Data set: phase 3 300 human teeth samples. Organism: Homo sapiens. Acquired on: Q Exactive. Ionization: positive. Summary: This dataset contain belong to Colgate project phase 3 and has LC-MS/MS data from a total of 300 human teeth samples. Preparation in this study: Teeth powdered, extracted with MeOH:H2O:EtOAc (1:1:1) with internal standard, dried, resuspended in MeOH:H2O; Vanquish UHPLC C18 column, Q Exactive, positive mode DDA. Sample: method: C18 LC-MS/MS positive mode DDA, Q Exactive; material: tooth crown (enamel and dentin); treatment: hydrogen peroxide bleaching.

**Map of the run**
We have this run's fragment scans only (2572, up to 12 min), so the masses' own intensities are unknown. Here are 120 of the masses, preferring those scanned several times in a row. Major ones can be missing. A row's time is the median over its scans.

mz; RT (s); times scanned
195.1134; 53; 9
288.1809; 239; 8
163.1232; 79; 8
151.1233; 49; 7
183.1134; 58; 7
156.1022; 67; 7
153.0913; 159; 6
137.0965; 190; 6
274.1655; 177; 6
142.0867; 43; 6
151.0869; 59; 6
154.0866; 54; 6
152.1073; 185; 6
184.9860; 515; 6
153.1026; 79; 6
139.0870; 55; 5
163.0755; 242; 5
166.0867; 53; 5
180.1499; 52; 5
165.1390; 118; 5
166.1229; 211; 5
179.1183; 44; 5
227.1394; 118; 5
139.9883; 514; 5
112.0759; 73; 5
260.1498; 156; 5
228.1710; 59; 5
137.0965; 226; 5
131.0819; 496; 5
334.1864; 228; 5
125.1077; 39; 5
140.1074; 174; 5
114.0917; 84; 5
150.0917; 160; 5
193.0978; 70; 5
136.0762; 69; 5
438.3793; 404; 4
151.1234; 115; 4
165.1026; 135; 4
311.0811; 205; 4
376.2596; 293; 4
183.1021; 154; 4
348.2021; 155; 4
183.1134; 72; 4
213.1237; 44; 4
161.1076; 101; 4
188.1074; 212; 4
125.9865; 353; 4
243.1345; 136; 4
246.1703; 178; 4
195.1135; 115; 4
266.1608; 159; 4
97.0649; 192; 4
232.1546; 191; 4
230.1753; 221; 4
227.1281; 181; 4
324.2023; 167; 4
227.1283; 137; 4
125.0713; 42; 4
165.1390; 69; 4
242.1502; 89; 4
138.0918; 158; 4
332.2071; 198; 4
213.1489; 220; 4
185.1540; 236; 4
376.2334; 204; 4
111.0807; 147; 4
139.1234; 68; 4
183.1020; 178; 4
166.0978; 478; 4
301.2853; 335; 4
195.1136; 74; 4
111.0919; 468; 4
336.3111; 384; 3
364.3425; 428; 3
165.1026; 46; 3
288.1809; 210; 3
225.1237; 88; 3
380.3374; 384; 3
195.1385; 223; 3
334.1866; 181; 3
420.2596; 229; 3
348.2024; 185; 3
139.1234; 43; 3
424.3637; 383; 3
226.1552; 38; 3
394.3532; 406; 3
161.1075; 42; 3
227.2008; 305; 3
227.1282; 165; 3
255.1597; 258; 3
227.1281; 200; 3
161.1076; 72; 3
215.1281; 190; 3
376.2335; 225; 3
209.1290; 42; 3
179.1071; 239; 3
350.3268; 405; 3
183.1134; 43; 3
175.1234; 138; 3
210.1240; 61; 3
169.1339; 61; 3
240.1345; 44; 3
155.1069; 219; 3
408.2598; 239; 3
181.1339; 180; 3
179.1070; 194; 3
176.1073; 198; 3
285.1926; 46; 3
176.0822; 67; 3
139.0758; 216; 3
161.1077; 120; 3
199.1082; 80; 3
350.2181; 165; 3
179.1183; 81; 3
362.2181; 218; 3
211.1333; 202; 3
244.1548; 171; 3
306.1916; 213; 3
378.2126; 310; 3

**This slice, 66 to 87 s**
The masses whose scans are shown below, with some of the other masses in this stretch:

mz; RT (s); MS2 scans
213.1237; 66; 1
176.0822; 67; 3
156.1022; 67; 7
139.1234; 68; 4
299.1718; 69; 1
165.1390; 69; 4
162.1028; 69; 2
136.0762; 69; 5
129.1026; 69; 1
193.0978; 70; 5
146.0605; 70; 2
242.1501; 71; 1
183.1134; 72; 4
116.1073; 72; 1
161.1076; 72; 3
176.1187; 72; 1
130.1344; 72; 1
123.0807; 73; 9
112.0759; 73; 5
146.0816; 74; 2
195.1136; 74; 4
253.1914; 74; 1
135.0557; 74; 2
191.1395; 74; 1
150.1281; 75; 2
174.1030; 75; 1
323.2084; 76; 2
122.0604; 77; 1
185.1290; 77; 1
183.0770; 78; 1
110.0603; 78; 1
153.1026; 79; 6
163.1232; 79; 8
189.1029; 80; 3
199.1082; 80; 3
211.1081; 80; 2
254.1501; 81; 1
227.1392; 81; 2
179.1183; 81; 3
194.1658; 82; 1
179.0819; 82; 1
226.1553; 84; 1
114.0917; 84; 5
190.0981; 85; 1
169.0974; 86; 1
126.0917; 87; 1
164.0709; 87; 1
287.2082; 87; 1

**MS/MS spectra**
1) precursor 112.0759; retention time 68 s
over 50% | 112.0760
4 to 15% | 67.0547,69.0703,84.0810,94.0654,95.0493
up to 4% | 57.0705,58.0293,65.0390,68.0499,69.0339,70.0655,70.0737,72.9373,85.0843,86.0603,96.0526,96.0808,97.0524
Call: The ion is C6H10NO+.
Fragment ions: m/z 112.0760 C6H10NO+ (precursor); m/z 95.0493 C6H7O+ (NH3 lost); m/z 94.0654 C6H8N+ (H2O lost); m/z 86.0603 C4H8NO+ (C2H2 lost); m/z 84.0810 C5H10N+ (CO lost); m/z 70.0655 C4H8N+ (C2H2O lost); m/z 69.0703 C5H9+ (HNCO lost); m/z 69.0339 C4H5O+ (C2H5N lost); m/z 67.0547 C5H7+ (CH3NO lost); m/z 65.0390 C5H5+ (CH5NO lost); m/z 58.0293 C2H4NO+ (C4H6 lost); m/z 57.0705 C4H9+ (C2HNO lost)

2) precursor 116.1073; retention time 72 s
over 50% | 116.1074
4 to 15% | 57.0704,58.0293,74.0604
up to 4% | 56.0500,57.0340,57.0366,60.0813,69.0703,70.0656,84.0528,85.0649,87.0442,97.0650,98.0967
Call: The ion is C6H14NO+.
Fragment ions: m/z 116.1074 C6H14NO+ (precursor); m/z 98.0967 C6H12N+ (H2O lost); m/z 85.0649 C5H9O+ (CH5N lost); m/z 74.0604 C3H8NO+ (C3H6 lost); m/z 70.0656 C4H8N+ (C2H6O lost); m/z 69.0703 C5H9+ (CH5NO lost); m/z 60.0813 C3H10N+ (C3H4O lost); m/z 58.0293 C2H4NO+ (C4H10 lost); m/z 57.0704 C4H9+ (C2H5NO lost); m/z 57.0340 C3H5O+ (C3H9N lost); m/z 56.0500 C3H6N+ (C3H8O lost)

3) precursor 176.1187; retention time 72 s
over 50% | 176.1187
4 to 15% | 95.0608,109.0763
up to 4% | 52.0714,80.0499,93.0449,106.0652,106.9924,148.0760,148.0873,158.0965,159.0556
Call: The ion is C10H14N3+.
Fragment ions: m/z 176.1187 C10H14N3+ (precursor); m/z 148.0873 C8H10N3+ (C2H4 lost); m/z 109.0763 C6H9N2+ (C4H5N lost); m/z 106.0652 C7H8N+ (C3H6N2 lost); m/z 95.0608 C5H7N2+ (C5H7N lost); m/z 93.0449 C5H5N2+ (C5H9N lost); m/z 80.0499 C5H6N+ (C5H8N2 lost)

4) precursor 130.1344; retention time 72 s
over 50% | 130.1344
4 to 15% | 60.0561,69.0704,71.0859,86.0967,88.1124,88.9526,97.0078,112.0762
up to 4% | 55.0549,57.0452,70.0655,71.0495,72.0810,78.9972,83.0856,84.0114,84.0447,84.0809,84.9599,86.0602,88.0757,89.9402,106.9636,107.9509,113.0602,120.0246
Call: Likely formula C6H15N3 ([M+H]+, ion C6H16N3+).
Fragment ions: m/z 130.1344 C6H16N3+ (precursor); m/z 88.1124 C5H14N+ (CH2N2 lost); m/z 86.0967 C5H12N+ (CH4N2 lost); m/z 84.0809 C5H10N+ (CH6N2 lost); m/z 72.0810 C4H10N+ (C2H6N2 lost); m/z 71.0859 C5H11+ (CH5N3 lost); m/z 70.0655 C4H8N+ (C2H8N2 lost); m/z 69.0704 C5H9+ (CH7N3 lost); m/z 57.0452 C2H5N2+ (C4H11N lost); m/z 55.0549 C4H7+ (C2H9N3 lost)

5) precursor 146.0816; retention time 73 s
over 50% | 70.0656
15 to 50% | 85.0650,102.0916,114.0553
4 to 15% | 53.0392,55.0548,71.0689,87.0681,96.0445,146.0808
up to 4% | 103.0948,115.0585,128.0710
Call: The ion is C6H12NO3+.
Fragment ions: m/z 146.0808 C6H12NO3+ (precursor); m/z 114.0553 C5H8NO2+ (CH4O lost); m/z 102.0916 C5H12NO+ (CO2 lost); m/z 96.0445 C5H6NO+; m/z 85.0650 C5H9O+ (CH3NO2 lost); m/z 70.0656 C4H8N+ (C2H4O3 lost); m/z 55.0548 C4H7+ (C2H5NO3 lost); m/z 53.0392 C4H5+ (C2H7NO3 lost)

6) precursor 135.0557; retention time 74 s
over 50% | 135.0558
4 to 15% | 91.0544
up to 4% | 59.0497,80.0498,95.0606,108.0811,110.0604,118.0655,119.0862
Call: The ion is C7H7N2O+.

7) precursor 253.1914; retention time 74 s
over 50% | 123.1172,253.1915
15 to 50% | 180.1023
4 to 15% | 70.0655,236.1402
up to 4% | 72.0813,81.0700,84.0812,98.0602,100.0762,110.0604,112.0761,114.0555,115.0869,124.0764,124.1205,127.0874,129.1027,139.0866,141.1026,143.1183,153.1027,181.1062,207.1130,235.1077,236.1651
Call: Likely formula C14H24N2O2 ([M+H]+, ion C14H25N2O2+).
Fragment ions: m/z 253.1915 C14H25N2O2+ (precursor); m/z 236.1651 C14H22NO2+ (NH3 lost); m/z 180.1023 C10H14NO2+ (C4H11N lost); m/z 123.1172 C9H15+; m/z 115.0869 C5H11N2O+; m/z 112.0761 C6H10NO+; m/z 98.0602 C5H8NO+; m/z 72.0813 C4H10N+; m/z 70.0655 C4H8N+
Ranked candidates for C14H24N2O2 [M+H]+: 1-(2,2,6,6-tetramethylpiperidin-4-yl)piperidine-2,6-dione, CC1(C)CC(N2C(=O)CCCC2=O)CC(C)(C)N1 (0.13); CC1CC(=O)N(C2CC(C)(C)NC(C)(C)C2)C1=O (0.12); none of these (0.75)

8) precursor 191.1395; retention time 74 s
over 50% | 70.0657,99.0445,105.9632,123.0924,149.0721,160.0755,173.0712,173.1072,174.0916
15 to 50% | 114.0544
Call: Best ion formula, uncertain: C8H19N2O3+. A better scan would help confirm this.

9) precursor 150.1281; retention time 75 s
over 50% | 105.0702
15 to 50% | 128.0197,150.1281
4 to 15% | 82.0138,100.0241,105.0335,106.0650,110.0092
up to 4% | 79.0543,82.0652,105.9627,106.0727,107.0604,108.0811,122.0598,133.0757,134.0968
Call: The ion is C10H16N+.
Fragment ions: m/z 150.1281 C10H16N+ (precursor); m/z 106.0650 C7H8N+ (C3H8 lost); m/z 105.0702 C8H9+ (C2H7N lost)

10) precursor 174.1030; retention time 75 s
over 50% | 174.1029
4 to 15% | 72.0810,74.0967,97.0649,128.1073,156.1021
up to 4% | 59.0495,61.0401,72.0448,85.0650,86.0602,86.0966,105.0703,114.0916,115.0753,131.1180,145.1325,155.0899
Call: Small ions: 105.0703 C8H9+, 97.0649 C6H9O+, 86.0966 C5H12N+, 74.0967 C4H12N+, 72.0810 C4H10N+. Commonly read as 86.0966 (leucine or isoleucine immonium), though other structures fit.

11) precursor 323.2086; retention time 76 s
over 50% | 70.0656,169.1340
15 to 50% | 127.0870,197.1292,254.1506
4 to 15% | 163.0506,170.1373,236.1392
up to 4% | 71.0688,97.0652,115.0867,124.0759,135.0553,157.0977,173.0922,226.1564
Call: Likely formula C16H26N4O3 ([M+H]+, ion C16H27N4O3+).
Fragment ions: m/z 254.1506 C12H20N3O3+ (C4H7N lost); m/z 236.1392 C12H18N3O2+ (C4H9NO lost); m/z 197.1292 C10H17N2O2+; m/z 169.1340 C9H17N2O+; m/z 163.0506 C8H7N2O2+; m/z 127.0870 C6H11N2O+; m/z 70.0656 C4H8N+

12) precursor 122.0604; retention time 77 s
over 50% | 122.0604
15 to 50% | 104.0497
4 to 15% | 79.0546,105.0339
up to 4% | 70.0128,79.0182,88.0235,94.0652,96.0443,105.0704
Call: Likely formula C7H7NO ([M+H]+, ion C7H8NO+).
Fragment ions: m/z 122.0604 C7H8NO+ (precursor); m/z 105.0339 C7H5O+ (NH3 lost); m/z 104.0497 C7H6N+ (H2O lost); m/z 96.0443 C5H6NO+ (C2H2 lost); m/z 94.0652 C6H8N+ (CO lost); m/z 79.0546 C6H7+ (HNCO lost); m/z 79.0182 C5H3O+ (C2H5N lost)

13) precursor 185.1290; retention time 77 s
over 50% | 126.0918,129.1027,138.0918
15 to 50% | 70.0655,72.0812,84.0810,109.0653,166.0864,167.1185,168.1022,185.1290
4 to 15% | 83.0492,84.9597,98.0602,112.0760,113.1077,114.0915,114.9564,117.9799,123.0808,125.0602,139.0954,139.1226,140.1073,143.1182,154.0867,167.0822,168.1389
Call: The ion is C9H17N2O2+.
Fragment ions: m/z 185.1290 C9H17N2O2+ (precursor); m/z 168.1022 C9H14NO2+ (NH3 lost); m/z 167.1185 C9H15N2O+ (H2O lost); m/z 154.0867 C8H12NO2+ (CH5N lost); m/z 143.1182 C7H15N2O+ (C2H2O lost); m/z 140.1073 C8H14NO+ (CH3NO lost); m/z 139.1226 C8H15N2+ (CH2O2 lost); m/z 138.0918 C8H12NO+ (CH5NO lost); m/z 129.1027 C6H13N2O+ (C3H4O lost); m/z 126.0918 C7H12NO+ (C2H5NO lost); m/z 125.0602 C7H9O2+ (C2H8N2 lost); m/z 114.0915 C6H12NO+ (C3H5NO lost); m/z 113.1077 C6H13N2+ (C3H4O2 lost); m/z 112.0760 C6H10NO+ (C3H7NO lost); m/z 109.0653 C7H9O+ (C2H8N2O lost); m/z 98.0602 C5H8NO+ (C4H9NO lost); m/z 84.0810 C5H10N+; m/z 83.0492 C5H7O+; m/z 72.0812 C4H10N+; m/z 70.0655 C4H8N+

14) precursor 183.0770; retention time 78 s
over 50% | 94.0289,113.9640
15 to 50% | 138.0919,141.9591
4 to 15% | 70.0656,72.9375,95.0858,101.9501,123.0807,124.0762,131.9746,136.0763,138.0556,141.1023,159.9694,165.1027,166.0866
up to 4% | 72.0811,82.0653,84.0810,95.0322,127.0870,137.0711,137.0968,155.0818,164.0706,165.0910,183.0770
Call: Likely formula C8H10N2O3 ([M+H]+, ion C8H11N2O3+).

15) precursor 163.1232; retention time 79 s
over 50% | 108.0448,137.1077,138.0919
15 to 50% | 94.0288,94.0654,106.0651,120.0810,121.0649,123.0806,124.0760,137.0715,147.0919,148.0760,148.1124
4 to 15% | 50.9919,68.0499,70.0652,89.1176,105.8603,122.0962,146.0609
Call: The ion is C10H15N2+. A better scan would help confirm this. Some main peaks are unassigned, so the spectrum may be mixed.

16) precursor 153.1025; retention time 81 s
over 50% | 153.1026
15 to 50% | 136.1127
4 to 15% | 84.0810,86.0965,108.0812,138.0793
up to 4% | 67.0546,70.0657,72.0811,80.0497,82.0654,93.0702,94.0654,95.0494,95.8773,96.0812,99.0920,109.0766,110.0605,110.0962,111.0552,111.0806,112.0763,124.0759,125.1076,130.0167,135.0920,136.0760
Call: Likely formula C8H12N2O ([M+H]+, ion C8H13N2O+).
Fragment ions: m/z 153.1026 C8H13N2O+ (precursor); m/z 138.0793 C7H10N2O+•; m/z 136.0760 C8H10NO+ (NH3 lost); m/z 135.0920 C8H11N2+ (H2O lost); m/z 125.1076 C7H13N2+ (CO lost); m/z 124.0759 C7H10NO+ (CH3N lost); m/z 112.0763 C6H10NO+ (C2H3N lost); m/z 111.0806 C7H11O+ (CH2N2 lost); m/z 111.0552 C5H7N2O+ (C3H6 lost); m/z 110.0962 C7H12N+ (HNCO lost); m/z 110.0605 C6H8NO+ (C2H5N lost); m/z 109.0766 C6H9N2+ (C2H4O lost); m/z 108.0812 C7H10N+ (CH3NO lost); m/z 99.0920 C5H11N2+ (C3H2O lost); m/z 96.0812 C6H10N+ (C2H3NO lost); m/z 95.0494 C6H7O+ (C2H6N2 lost); m/z 94.0654 C6H8N+ (C2H5NO lost); m/z 93.0702 C7H9+ (CH4N2O lost); m/z 86.0965 C5H12N+ (C3HNO lost); m/z 84.0810 C5H10N+ (C3H3NO lost); m/z 82.0654 C5H8N+ (C3H5NO lost); m/z 80.0497 C5H6N+ (C3H7NO lost); m/z 72.0811 C4H10N+ (C4H3NO lost); m/z 70.0657 C4H8N+ (C4H5NO lost); m/z 67.0546 C5H7+ (C3H6N2O lost)

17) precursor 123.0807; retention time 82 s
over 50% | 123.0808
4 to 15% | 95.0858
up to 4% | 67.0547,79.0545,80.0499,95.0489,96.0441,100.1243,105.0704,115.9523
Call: The ion is C8H11O+.
Fragment ions: m/z 105.0704 C8H9+ (H2O lost); m/z 95.0858 C7H11+ (CO lost); m/z 95.0489 C6H7O+ (C2H4 lost); m/z 79.0545 C6H7+ (C2H4O lost); m/z 67.0547 C5H7+ (C3H4O lost)

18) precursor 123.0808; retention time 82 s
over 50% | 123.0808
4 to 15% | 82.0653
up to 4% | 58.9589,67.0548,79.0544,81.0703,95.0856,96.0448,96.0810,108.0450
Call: Likely formula C8H10O ([M+H]+, ion C8H11O+).

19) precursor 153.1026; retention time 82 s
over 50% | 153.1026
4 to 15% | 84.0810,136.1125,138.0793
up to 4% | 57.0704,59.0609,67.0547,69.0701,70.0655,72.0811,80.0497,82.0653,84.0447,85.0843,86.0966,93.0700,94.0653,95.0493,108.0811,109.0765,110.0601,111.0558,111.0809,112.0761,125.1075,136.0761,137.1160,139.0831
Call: Likely formula C8H12N2O ([M+H]+, ion C8H13N2O+).
Fragment ions: m/z 153.1026 C8H13N2O+ (precursor); m/z 138.0793 C7H10N2O+•; m/z 136.0761 C8H10NO+ (NH3 lost); m/z 125.1075 C7H13N2+ (CO lost); m/z 112.0761 C6H10NO+ (C2H3N lost); m/z 111.0558 C5H7N2O+ (C3H6 lost); m/z 110.0601 C6H8NO+ (C2H5N lost); m/z 109.0765 C6H9N2+ (C2H4O lost); m/z 108.0811 C7H10N+ (CH3NO lost); m/z 95.0493 C6H7O+ (C2H6N2 lost); m/z 94.0653 C6H8N+ (C2H5NO lost); m/z 93.0700 C7H9+ (CH4N2O lost); m/z 86.0966 C5H12N+ (C3HNO lost); m/z 84.0810 C5H10N+ (C3H3NO lost); m/z 84.0447 C4H6NO+ (C4H7N lost); m/z 82.0653 C5H8N+ (C3H5NO lost); m/z 80.0497 C5H6N+ (C3H7NO lost); m/z 72.0811 C4H10N+ (C4H3NO lost); m/z 70.0655 C4H8N+ (C4H5NO lost); m/z 69.0701 C5H9+ (C3H4N2O lost); m/z 67.0547 C5H7+ (C3H6N2O lost); m/z 59.0609 C2H7N2+ (C6H6O lost); m/z 57.0704 C4H9+ (C4H4N2O lost)

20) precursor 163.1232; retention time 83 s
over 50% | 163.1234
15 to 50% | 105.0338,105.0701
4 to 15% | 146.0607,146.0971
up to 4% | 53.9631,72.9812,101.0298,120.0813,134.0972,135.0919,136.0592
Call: Best ion formula, uncertain: C10H15N2+.

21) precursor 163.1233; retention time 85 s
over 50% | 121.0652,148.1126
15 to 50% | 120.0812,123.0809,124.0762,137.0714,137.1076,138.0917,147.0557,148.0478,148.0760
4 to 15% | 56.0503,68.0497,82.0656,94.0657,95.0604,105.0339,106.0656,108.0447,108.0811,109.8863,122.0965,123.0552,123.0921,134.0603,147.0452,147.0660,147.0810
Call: The ion is C10H15N2+. Some main peaks are unassigned, so the spectrum may be mixed.

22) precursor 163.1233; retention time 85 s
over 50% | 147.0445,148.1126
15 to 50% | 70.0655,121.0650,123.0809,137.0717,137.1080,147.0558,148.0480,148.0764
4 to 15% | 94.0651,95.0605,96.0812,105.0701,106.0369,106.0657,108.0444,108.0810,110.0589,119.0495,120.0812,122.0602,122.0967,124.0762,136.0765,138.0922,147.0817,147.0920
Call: The ion is C10H15N2+. Some main peaks are unassigned, so the spectrum may be mixed.

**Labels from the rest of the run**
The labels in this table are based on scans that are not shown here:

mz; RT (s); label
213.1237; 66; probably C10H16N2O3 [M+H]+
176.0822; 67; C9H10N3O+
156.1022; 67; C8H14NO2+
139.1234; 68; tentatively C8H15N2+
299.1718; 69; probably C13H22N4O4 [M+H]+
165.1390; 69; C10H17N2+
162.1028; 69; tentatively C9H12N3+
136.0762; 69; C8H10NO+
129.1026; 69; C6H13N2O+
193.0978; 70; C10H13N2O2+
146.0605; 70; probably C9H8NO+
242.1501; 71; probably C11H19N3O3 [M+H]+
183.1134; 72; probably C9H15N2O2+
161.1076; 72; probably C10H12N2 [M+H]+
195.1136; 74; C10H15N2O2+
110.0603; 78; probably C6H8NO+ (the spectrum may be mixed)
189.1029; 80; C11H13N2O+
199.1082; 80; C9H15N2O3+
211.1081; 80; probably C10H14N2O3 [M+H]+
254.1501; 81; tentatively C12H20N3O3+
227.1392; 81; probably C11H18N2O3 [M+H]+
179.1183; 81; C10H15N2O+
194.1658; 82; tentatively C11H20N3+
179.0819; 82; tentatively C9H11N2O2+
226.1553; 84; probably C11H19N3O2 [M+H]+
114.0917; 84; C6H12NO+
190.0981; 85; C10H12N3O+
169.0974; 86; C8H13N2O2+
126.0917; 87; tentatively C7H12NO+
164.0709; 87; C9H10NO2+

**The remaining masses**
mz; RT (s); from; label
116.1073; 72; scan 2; C6H14NO+
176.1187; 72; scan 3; C10H14N3+
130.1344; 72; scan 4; probably C6H15N3 [M+H]+
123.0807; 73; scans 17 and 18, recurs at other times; probably C8H10O [M+H]+ (perhaps background, or a peak's tail)
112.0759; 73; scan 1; C6H10NO+
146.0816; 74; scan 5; C6H12NO3+
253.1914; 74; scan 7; probably C14H24N2O2 [M+H]+
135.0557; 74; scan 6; probably C7H7N2O+
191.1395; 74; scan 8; tentatively C8H19N2O3+
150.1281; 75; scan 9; C10H16N+
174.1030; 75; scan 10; unknown
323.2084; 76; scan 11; probably C16H26N4O3 [M+H]+
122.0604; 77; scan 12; probably C7H7NO [M+H]+
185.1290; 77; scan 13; C9H17N2O2+
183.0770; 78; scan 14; probably C8H10N2O3 [M+H]+
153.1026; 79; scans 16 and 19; probably C8H12N2O [M+H]+
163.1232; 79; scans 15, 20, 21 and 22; probably C10H15N2+ (the spectrum may be mixed)
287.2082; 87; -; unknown